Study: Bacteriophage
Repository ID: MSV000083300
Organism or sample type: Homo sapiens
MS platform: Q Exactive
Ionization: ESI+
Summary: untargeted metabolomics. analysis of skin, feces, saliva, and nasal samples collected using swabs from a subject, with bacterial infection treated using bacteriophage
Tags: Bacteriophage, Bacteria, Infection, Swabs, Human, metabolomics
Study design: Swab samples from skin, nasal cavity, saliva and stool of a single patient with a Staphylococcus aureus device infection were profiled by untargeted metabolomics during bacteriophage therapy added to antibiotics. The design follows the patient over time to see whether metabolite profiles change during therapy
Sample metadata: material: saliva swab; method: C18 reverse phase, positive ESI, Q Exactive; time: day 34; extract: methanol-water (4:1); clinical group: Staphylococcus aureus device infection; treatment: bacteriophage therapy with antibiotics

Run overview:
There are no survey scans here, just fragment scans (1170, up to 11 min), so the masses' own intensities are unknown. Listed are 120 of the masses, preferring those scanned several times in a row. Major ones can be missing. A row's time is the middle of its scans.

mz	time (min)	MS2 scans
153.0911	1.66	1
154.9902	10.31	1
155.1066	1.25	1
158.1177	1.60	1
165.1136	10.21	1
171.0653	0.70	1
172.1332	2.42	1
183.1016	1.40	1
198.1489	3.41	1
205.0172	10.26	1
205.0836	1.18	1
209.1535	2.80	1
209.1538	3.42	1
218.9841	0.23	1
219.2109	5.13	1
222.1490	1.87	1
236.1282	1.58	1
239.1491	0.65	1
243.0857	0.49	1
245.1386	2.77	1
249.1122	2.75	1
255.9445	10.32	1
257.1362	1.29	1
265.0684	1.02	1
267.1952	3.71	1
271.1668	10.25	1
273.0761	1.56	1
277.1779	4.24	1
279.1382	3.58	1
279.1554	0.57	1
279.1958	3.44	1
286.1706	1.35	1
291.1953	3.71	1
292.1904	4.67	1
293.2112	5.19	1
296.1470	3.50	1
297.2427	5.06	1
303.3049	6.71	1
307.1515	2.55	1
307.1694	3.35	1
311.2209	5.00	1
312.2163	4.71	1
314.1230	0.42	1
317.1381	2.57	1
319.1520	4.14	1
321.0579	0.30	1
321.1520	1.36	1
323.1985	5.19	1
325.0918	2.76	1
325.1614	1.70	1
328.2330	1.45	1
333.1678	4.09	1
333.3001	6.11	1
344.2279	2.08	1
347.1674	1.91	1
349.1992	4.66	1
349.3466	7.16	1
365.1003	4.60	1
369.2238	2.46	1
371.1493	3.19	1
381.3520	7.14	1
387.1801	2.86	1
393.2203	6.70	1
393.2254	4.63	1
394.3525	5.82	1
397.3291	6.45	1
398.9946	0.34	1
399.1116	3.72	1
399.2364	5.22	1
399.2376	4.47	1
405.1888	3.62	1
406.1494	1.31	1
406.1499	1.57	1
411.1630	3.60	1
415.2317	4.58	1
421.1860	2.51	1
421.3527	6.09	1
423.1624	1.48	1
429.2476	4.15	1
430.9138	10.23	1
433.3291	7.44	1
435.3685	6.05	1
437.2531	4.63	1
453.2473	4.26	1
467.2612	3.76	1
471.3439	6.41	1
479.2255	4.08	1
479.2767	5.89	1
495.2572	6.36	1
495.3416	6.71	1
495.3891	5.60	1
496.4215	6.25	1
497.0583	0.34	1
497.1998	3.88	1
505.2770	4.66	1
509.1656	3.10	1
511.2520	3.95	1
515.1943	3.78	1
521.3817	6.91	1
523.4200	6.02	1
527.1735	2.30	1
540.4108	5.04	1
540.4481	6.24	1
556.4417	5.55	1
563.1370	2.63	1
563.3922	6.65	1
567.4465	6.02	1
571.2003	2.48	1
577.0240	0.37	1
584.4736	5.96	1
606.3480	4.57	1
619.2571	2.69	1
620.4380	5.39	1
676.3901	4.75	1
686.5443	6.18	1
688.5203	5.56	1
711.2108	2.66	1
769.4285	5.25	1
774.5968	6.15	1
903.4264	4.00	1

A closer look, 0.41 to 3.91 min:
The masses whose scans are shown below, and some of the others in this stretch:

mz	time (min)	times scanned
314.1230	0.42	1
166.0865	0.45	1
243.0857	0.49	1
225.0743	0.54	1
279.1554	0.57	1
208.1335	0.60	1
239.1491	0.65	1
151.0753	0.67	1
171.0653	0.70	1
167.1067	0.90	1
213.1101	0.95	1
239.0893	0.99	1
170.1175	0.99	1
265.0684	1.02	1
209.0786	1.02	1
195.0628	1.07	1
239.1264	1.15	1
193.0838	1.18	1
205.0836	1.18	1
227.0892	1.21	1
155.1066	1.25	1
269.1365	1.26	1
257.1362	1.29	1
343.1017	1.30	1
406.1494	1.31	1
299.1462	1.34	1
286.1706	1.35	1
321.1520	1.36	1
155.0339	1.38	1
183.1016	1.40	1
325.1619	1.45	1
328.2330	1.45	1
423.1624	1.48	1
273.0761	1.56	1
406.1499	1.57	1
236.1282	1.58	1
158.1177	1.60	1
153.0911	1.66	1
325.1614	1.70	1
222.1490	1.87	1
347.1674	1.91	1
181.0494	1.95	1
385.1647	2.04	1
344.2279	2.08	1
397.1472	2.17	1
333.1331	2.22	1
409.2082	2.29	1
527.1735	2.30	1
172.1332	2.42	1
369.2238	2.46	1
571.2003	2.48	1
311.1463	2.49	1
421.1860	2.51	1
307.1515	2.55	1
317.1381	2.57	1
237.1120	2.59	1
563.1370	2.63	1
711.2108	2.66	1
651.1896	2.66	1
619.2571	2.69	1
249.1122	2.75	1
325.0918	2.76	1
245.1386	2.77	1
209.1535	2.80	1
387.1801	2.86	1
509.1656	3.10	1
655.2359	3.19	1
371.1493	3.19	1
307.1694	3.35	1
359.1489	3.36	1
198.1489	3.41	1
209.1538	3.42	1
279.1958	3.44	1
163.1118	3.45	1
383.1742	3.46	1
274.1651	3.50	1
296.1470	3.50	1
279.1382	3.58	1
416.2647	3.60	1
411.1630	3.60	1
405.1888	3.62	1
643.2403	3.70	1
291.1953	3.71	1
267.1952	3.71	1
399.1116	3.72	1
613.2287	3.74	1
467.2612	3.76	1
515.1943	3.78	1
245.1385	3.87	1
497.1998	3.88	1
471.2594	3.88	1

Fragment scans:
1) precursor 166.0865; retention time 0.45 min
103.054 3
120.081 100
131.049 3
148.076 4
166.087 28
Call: Neutral formula C9H11NO2 ([M+H]+); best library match Phenylalanine, SMILES NC(Cc1ccccc1)C(=O)O.
Peak assignments: 103.054 C8H7+ (CH5NO2 lost) | 120.081 C8H10N+ (CH2O2 lost) | 131.049 C9H7O+ (H2O + NH3 lost) | 166.087 precursor

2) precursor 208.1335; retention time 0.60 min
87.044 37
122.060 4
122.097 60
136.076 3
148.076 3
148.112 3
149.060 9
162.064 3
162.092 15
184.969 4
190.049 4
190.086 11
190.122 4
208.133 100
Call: Composition C12H18NO2+; not identified further. Estimated probability 0.99.
Peak assignments: 87.044 C4H7O2+ | 122.060 C7H8NO+ (C5H10O lost) | 122.097 C8H12N+ (C4H6O2 lost) | 136.076 C8H10NO+ (C4H8O lost) | 148.076 C9H10NO+ (C3H8O lost) | 148.112 C10H14N+ (C2H4O2 lost) | 149.060 C9H9O2+ (C3H9N lost) | 162.092 C10H12NO+ (C2H6O lost) | 190.122 C12H16NO+ (H2O lost) | 208.133 precursor

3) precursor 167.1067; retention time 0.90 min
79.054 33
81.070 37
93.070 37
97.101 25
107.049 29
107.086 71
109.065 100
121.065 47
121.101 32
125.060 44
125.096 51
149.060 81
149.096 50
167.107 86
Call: Likely formula C10H14O2 ([M+H]+, ion C10H15O2+). Estimated probability 0.84.
Peak assignments: 79.054 C6H7+ (C4H8O2 lost) | 81.070 C6H9+ (C4H6O2 lost) | 93.070 C7H9+ (C3H6O2 lost) | 97.101 C7H13+ (C3H2O2 lost) | 107.049 C7H7O+ (C3H8O lost) | 107.086 C8H11+ (C2H4O2 lost) | 109.065 C7H9O+ (C3H6O lost) | 121.065 C8H9O+ (C2H6O lost) | 121.101 C9H13+ (CH2O2 lost) | 125.060 C7H9O2+ (C3H6 lost) | 125.096 C8H13O+ (C2H2O lost) | 149.096 C10H13O+ (H2O lost) | 167.107 precursor

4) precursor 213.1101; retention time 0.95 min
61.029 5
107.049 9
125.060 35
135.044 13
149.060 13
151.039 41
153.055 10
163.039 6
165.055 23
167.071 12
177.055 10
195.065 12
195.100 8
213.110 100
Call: Tentative composition C9H18NaO4+. The call may need more than this one scan.

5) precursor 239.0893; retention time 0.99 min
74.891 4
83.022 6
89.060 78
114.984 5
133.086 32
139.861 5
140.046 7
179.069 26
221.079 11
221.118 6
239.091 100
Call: Neutral losses: H2O to 221.079, C2H4O2 to 179.069. Small ions: 133.086 C6H13O3+, 89.060 C4H9O2+. Often a marker: 133.086 (polyethylene glycol unit), 89.060 (polyethylene glycol unit); isomers are possible.

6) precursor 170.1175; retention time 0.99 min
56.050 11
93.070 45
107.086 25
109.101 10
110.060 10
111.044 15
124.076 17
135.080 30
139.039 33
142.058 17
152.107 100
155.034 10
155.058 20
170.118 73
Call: Likely formula C9H15NO2 ([M+H]+, ion C9H16NO2+). Estimated probability 0.72.
Candidates for C9H15NO2 [M+H]+, with the chance of each: 1-(aminomethyl)-5-methyl-8-oxabicyclo[3.2.1]octan-3-one, CC12CCC(CN)(CC(=O)C1)O2: 0.08 | NCC1(CC(=O)O)CC=CCC1 (in silico): 0.06 | other: 0.86
Peak assignments: 56.050 C3H6N+ | 93.070 C7H9+ (C2H7NO2 lost) | 107.086 C8H11+ (CH5NO2 lost) | 109.101 C8H13+ (CH3NO2 lost) | 110.060 C6H8NO+ (C3H8O lost) | 111.044 C6H7O2+ (C3H9N lost) | 124.076 C7H10NO+ (C2H6O lost) | 135.080 C9H11O+ (H2O + NH3 lost) | 152.107 C9H14NO+ (H2O lost) | 170.118 precursor

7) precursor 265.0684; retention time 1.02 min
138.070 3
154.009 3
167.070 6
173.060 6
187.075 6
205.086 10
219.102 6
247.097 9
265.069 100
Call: Composition C11H14NaO6+; not identified further. Another ion of the same compound would help confirm this.

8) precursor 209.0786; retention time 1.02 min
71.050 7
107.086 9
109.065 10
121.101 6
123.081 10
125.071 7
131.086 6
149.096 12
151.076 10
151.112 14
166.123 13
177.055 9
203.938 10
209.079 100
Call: Small ions: 123.081 C8H11O+, 109.065 C7H9O+, 107.086 C8H11+, 71.050 C4H7O+.

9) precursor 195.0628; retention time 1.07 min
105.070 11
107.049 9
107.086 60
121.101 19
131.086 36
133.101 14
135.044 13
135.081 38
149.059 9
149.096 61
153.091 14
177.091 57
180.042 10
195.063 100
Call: No confident match or formula.

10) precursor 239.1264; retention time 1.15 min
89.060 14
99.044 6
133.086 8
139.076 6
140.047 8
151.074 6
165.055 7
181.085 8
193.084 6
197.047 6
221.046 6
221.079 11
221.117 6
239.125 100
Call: Tentative composition C11H20NaO4+. This scan alone may not settle the call.

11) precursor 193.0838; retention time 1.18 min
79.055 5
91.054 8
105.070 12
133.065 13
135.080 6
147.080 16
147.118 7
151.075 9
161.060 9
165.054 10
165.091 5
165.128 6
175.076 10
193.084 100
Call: Tentative composition C9H14NaO3+. The call may need more than this one scan. Estimated probability 0.61.
Peak assignments: 79.055 C6H7+ | 91.054 C7H7+ | 105.070 C8H9+ | 133.065 C9H9O+ | 135.080 C9H11O+ | 151.075 C9H11O2+ | 193.084 precursor

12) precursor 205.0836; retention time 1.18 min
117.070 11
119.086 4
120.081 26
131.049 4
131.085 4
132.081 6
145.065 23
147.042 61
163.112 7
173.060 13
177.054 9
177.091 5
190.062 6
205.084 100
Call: Small ions: 132.081 C9H10N+, 119.086 C9H11+.

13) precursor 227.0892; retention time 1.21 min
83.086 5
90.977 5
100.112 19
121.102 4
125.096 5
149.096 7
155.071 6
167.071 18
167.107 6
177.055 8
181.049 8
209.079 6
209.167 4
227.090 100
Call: Neutral losses: H2O to 209.079. Small ions: 125.096 C8H13O+, 83.086 C6H11+.

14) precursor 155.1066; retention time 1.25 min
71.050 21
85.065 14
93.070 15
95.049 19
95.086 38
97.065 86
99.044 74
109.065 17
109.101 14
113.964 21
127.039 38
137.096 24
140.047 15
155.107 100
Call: Likely formula C9H14O2 ([M+H]+, ion C9H15O2+). Estimated probability 0.86.
Peak assignments: 71.050 C4H7O+ (C5H8O lost) | 85.065 C5H9O+ (C4H6O lost) | 93.070 C7H9+ (C2H6O2 lost) | 95.049 C6H7O+ (C3H8O lost) | 95.086 C7H11+ (C2H4O2 lost) | 97.065 C6H9O+ (C3H6O lost) | 99.044 C5H7O2+ (C4H8 lost) | 109.065 C7H9O+ (C2H6O lost) | 109.101 C8H13+ (CH2O2 lost) | 137.096 C9H13O+ (H2O lost) | 155.107 precursor

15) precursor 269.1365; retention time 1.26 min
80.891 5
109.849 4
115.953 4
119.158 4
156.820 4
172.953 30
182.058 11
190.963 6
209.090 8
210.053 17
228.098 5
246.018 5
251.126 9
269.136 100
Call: Tentative composition C12H22NaO5+. This scan alone may not settle the call.

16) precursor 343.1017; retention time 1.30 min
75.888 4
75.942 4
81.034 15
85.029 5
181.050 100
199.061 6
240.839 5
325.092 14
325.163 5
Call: Tentatively COc1cc(C(=O)OCC2OC(O)C(O)C(O)C2O)cc(OC)c1O or a related isomer (C15H20O10, [M+H-H2O]+). Estimated probability 0.57.
Peak assignments: 81.034 C5H5O+ | 85.029 C4H5O2+ | 181.050 C9H9O4+ | 199.061 C9H11O5+ | 325.092 C15H17O8+ (H2O lost)

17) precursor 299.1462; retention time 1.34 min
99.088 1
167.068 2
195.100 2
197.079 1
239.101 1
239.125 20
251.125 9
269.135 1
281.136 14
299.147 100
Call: Likely formula C13H24O6 ([M+Na]+, ion C13H24NaO6+). Estimated probability 0.90.
Peak assignments: 167.068 C7H12NaO3+ | 195.100 C9H16NaO3+ | 197.079 C8H14NaO4+ | 239.125 C11H20NaO4+ (C2H4O2 lost) | 251.125 C12H20NaO4+ (CH4O2 lost) | 281.136 C13H22NaO5+ (H2O lost) | 299.147 precursor

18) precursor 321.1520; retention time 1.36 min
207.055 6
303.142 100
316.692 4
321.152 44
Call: Tentative composition C12H26NaO8+. Estimated probability 0.51.
Peak assignments: 303.142 C12H24NaO7+ (H2O lost) | 321.152 precursor

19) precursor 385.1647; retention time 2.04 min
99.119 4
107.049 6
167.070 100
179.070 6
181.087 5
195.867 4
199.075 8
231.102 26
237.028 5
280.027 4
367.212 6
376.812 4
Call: Composition C22H25O6+; not identified further. Estimated probability 0.99.
Peak assignments: 107.049 C7H7O+ | 167.070 C9H11O3+ | 179.070 C10H11O3+ | 181.087 C10H13O3+ | 199.075 C13H11O2+ | 231.102 C14H15O3+

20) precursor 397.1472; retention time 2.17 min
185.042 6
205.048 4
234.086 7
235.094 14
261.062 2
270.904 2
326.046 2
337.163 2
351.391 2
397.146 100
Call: Likely formula C17H26O9 ([M+Na]+, ion C17H26NaO9+). Estimated probability 0.93. Likely class: Organooxygen compounds.
Candidates for C17H26O9 [M+Na]+, with the chance of each: Dihydrosyringin, COc1cc(CCCO)cc(OC)c1OC1OC(CO)C(O)C(O)C1O: 0.53 | other: 0.47
Peak assignments: 185.042 C6H10NaO5+ | 205.048 C9H10NaO4+ | 234.086 C11H15NaO4+• | 235.094 C11H16NaO4+ | 397.146 precursor

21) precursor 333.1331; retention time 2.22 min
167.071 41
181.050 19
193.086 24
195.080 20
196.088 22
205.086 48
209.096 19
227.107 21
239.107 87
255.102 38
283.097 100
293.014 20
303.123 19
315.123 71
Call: Composition C18H21O6+; not identified further. Estimated probability 0.98.
Peak assignments: 167.071 C9H11O3+ | 181.050 C9H9O4+ | 193.086 C11H13O3+ | 195.080 C14H11O+ | 196.088 C14H12O+• | 205.086 C12H13O3+ | 209.096 C15H13O+ | 227.107 C15H15O2+ | 239.107 C16H15O2+ (C2H6O4 lost) | 255.102 C16H15O3+ (C2H6O3 lost) | 283.097 C17H15O4+ | 303.123 C17H19O5+ (CH2O lost) | 315.123 C18H19O5+ (H2O lost)

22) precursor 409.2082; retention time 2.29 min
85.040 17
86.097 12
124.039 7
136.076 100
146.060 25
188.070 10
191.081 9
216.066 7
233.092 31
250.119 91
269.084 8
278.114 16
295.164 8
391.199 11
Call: Likely formula C19H28N4O6 ([M+H]+, ion C19H29N4O6+). Estimated probability 0.98. Likely class: Polypeptides.
Candidates for C19H28N4O6 [M+H]+, with the chance of each: Asn-Tyr-Leu, CC(C)CC(NC(=O)C(Cc1ccc(O)cc1)NC(=O)C(N)CC(N)=O)C(=O)O: 0.07 | Asn-Tyr-Ile, CCC(C)C(NC(=O)C(Cc1ccc(O)cc1)NC(=O)C(N)CC(N)=O)C(=O)O: 0.04 | other: 0.89
Peak assignments: 85.040 C3H5N2O+ | 86.097 C5H12N+ | 124.039 C6H6NO2+ | 136.076 C8H10NO+ | 146.060 C9H8NO+ | 188.070 C11H10NO2+ | 191.081 C10H11N2O2+ | 216.066 C12H10NO3+ | 233.092 C12H13N2O3+ | 250.119 C12H16N3O3+ | 278.114 C13H16N3O4+ | 391.199 C19H27N4O5+ (H2O lost)

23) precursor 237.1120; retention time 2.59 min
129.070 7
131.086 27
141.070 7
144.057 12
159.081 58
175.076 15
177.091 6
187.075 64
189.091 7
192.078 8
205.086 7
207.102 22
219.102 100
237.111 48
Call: Likely formula C13H16O4 ([M+H]+, ion C13H17O4+). Estimated probability 0.86.
Candidates for C13H16O4 [M+H]+, with the chance of each: COc1cc(C2OCC3COCC32)ccc1O: 0.32 | COc1cc(C23COCC2COC3)ccc1O: 0.11 | other: 0.57
Peak assignments: 129.070 C10H9+ | 131.086 C10H11+ | 141.070 C11H9+ | 144.057 C10H8O+• | 159.081 C11H11O+ (C2H6O3 lost) | 175.076 C11H11O2+ (C2H6O2 lost) | 177.091 C11H13O2+ (C2H4O2 lost) | 187.075 C12H11O2+ | 189.091 C12H13O2+ (CH4O2 lost) | 205.086 C12H13O3+ (CH4O lost) | 207.102 C12H15O3+ (CH2O lost) | 219.102 C13H15O3+ (H2O lost) | 237.111 precursor

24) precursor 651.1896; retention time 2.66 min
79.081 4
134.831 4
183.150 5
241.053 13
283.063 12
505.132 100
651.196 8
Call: Composition C28H36NaO16+; not identified further. Estimated probability 0.90.
Peak assignments: 283.063 C7H16NaO10+ | 505.132 C22H26NaO12+ | 651.196 precursor

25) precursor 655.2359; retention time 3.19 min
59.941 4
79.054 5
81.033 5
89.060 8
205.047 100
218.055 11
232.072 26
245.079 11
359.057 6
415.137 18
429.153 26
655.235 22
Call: Likely formula C32H40O13 ([M+Na]+, ion C32H40NaO13+). Estimated probability 0.96.
Candidates for C32H40O13 [M+Na]+, with the chance of each: COc1cc(C(O)C(CO)Oc2c(OC)cc(C(O)C(CO)Oc3c(OC)cc(C=CCO)cc3OC)cc2OC)ccc1O (in silico): 0.08 | COc1cc(C(O)C(CO)Oc2c(OC)cc(C=CCO)cc2OC)ccc1OC(CO)C(O)c1cc(OC)c(O)c(OC)c1 (in silico): 0.03 | other: 0.89
Peak assignments: 79.054 C6H7+ | 81.033 C5H5O+ | 89.060 C4H9O2+ | 205.047 C9H10NaO4+ | 218.055 C10H11NaO4+• | 232.072 C11H13NaO4+• | 245.079 C12H14NaO4+ | 415.137 C20H24NaO8+ | 429.153 C21H26NaO8+ | 655.235 precursor

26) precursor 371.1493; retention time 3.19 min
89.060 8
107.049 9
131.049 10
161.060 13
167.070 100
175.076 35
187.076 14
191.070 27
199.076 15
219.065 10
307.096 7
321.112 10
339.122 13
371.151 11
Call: Tentative composition C21H23O6+. Estimated probability 0.81.
Peak assignments: 107.049 C7H7O+ | 131.049 C9H7O+ | 161.060 C10H9O2+ | 167.070 C9H11O3+ | 175.076 C11H11O2+ | 187.076 C12H11O2+ | 191.070 C11H11O3+ | 199.076 C13H11O2+ | 219.065 C12H11O4+ | 307.096 C19H15O4+ | 321.112 C20H17O4+ | 339.122 C20H19O5+ (CH4O lost) | 371.151 precursor

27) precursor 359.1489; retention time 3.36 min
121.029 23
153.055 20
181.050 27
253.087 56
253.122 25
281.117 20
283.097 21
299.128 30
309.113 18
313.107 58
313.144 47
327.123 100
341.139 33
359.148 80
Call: Composition C20H23O6+; not identified further. Estimated probability 1.00.
Peak assignments: 121.029 C7H5O2+ | 153.055 C8H9O3+ | 181.050 C9H9O4+ | 253.087 C16H13O3+ | 253.122 C17H17O2+ | 281.117 C18H17O3+ (C2H6O3 lost) | 283.097 C17H15O4+ (C3H8O2 lost) | 299.128 C18H19O4+ (C2H4O2 lost) | 309.113 C19H17O4+ | 313.107 C18H17O5+ (C2H6O lost) | 313.144 C19H21O4+ (CH2O2 lost) | 327.123 C19H19O5+ (CH4O lost) | 341.139 C20H21O5+ (H2O lost) | 359.148 precursor

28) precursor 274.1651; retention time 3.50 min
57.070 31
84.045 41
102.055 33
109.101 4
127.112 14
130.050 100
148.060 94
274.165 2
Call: Glu-C8:0, C13H23NO5, [M+H]+, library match (level 2). SMILES C(CCC)CCCC(=O)NC(CCC(=O)O)C(=O)O.
Peak assignments: 57.070 C4H9+ (*CCCC) | 84.045 C4H6NO+ | 102.055 C4H8NO2+ | 109.101 C8H13+ | 127.112 C8H15O+ (*C(=O)CCCCCCC) | 130.050 C5H8NO3+ | 148.060 C5H10NO4+ (*NC(CCC(=O)O)C(=O)O) | 274.165 precursor

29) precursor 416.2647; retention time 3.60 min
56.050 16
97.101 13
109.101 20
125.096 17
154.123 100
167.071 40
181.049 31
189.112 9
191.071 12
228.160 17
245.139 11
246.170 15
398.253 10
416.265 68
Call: Likely formula C21H37NO7 ([M+H]+, ion C21H38NO7+). Estimated probability 0.96.
Peak assignments: 56.050 C3H6N+ | 97.101 C7H13+ | 109.101 C8H13+ | 125.096 C8H13O+ | 154.123 C9H16NO+ | 167.071 C9H11O3+ | 181.049 C9H9O4+ | 189.112 C9H17O4+ | 191.071 C11H11O3+ | 228.160 C12H22NO3+ | 245.139 C12H21O5+ | 246.170 C12H24NO4+ | 416.265 precursor

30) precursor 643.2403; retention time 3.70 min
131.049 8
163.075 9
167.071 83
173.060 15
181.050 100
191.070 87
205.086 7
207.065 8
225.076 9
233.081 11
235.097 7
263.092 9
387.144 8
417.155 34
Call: Likely formula C33H38O13 ([M+H]+, ion C33H39O13+). Estimated probability 0.88.
Peak assignments: 131.049 C9H7O+ | 163.075 C10H11O2+ | 167.071 C9H11O3+ | 173.060 C11H9O2+ | 181.050 C9H9O4+ | 191.070 C11H11O3+ | 205.086 C12H13O3+ | 207.065 C11H11O4+ | 225.076 C11H13O5+ | 233.081 C13H13O4+ | 235.097 C13H15O4+ | 263.092 C14H15O5+ | 387.144 C21H23O7+ | 417.155 C22H25O8+

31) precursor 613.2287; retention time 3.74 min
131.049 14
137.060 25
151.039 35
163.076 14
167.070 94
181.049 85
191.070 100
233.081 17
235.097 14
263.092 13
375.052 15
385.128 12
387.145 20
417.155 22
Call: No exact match. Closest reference: HDPP-syringaresinol, COc1cc(C(=O)C(CO)Oc2c(OC)cc(C3OCC4C(c5cc(OC)c(O)c(OC)c5)OCC34)cc2OC)cc(OC)c1O ([M+H]+ 643.2385), shifted by -30.0106 (-CH2O). So [M+H]+ of C32H36O12. The scaffold is a hypothesis.
Peak assignments: 131.049 C9H7O+ | 137.060 C8H9O2+ | 151.039 C8H7O3+ | 163.076 C10H11O2+ | 167.070 C9H11O3+ | 181.049 C9H9O4+ | 191.070 C11H11O3+ | 233.081 C13H13O4+ | 235.097 C13H15O4+ | 263.092 C14H15O5+ | 385.128 C21H21O7+ | 387.145 C21H23O7+ | 417.155 C22H25O8+

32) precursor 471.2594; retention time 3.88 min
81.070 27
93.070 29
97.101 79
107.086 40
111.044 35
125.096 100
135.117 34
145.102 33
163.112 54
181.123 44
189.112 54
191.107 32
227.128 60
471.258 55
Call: Tentative composition C24H39O9+. Estimated probability 0.88.
Peak assignments: 81.070 C6H9+ | 93.070 C7H9+ | 97.101 C7H13+ | 107.086 C8H11+ | 111.044 C6H7O2+ | 125.096 C8H13O+ | 135.117 C10H15+ | 145.102 C11H13+ | 163.112 C11H15O+ | 181.123 C11H17O2+ | 189.112 C9H17O4+ | 191.107 C12H15O2+ | 227.128 C12H19O4+ | 471.258 precursor

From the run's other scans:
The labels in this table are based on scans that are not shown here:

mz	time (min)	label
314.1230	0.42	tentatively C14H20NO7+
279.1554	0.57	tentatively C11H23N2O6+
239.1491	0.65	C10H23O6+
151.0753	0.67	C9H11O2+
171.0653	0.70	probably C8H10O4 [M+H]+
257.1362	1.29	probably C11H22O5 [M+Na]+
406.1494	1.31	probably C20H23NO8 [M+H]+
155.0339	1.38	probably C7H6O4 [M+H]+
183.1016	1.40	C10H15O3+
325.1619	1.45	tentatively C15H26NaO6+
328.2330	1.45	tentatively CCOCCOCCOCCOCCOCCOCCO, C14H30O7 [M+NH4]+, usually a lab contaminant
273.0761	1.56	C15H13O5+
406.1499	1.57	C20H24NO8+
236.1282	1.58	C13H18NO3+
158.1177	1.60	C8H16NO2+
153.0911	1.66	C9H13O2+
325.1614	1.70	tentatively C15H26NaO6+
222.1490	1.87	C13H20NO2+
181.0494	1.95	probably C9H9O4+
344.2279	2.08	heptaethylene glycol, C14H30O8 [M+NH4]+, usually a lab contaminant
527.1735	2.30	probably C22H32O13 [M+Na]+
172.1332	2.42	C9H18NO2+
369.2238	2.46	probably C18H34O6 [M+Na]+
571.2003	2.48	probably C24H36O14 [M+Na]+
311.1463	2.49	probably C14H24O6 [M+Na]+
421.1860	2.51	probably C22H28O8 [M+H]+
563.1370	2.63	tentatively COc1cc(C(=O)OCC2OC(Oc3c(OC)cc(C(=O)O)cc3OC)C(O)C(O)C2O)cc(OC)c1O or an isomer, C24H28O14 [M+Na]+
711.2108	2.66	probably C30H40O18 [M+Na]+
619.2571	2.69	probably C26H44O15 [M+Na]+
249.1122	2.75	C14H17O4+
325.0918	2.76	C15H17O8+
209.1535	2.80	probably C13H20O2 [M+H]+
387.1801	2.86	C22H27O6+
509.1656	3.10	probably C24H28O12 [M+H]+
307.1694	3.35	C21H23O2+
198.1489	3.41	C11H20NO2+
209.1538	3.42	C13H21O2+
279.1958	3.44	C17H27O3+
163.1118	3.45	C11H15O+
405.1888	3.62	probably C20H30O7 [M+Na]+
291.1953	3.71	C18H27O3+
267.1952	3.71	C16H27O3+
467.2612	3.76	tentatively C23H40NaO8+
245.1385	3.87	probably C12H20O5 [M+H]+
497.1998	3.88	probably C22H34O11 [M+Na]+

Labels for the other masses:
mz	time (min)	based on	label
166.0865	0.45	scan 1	putatively Phenylalanine, C9H11NO2 [M+H]+
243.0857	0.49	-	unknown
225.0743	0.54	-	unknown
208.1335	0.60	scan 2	C12H18NO2+
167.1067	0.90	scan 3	probably C10H14O2 [M+H]+
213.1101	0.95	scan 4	tentatively C9H18NaO4+
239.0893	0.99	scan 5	unknown
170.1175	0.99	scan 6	probably C9H15NO2 [M+H]+
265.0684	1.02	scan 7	probably C11H14NaO6+
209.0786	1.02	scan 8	unknown
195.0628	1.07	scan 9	unknown
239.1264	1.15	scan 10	tentatively C11H20NaO4+
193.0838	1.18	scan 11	tentatively C9H14NaO3+
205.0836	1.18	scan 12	unknown
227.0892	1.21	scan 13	unknown
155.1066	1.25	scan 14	probably C9H14O2 [M+H]+
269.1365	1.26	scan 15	tentatively C12H22NaO5+
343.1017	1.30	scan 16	tentatively COc1cc(C(=O)OCC2OC(O)C(O)C(O)C2O)cc(OC)c1O or an isomer, C15H20O10 [M+H-H2O]+
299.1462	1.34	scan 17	probably C13H24O6 [M+Na]+
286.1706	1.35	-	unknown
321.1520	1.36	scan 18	tentatively C12H26NaO8+
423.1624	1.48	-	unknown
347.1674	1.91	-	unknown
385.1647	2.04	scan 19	C22H25O6+
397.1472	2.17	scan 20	probably C17H26O9 [M+Na]+
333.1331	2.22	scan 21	C18H21O6+
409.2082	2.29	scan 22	probably C19H28N4O6 [M+H]+
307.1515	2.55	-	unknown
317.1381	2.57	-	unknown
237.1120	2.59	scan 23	probably C13H16O4 [M+H]+
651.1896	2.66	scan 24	C28H36NaO16+
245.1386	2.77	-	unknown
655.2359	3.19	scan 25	probably C32H40O13 [M+Na]+
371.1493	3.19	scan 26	tentatively C21H23O6+
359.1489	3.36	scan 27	C20H23O6+
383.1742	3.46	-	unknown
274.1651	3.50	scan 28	putatively Glu-C8:0, C13H23NO5 [M+H]+
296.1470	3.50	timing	probably [M+Na]+ of the molecule that gives 274.1651 (putatively Glu-C8:0)
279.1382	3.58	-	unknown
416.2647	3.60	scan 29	probably C21H37NO7 [M+H]+
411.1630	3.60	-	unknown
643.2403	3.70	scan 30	probably C33H38O13 [M+H]+
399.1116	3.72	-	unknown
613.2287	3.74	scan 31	probably C32H36O12 [M+H]+
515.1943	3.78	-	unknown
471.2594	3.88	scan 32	tentatively C24H39O9+

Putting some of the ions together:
- At 3.50 min, 2 masses probably come from one molecule, putatively Glu-C8:0 (C13H23NO5): 274.1651 [M+H]+ and 296.1470 [M+Na]+.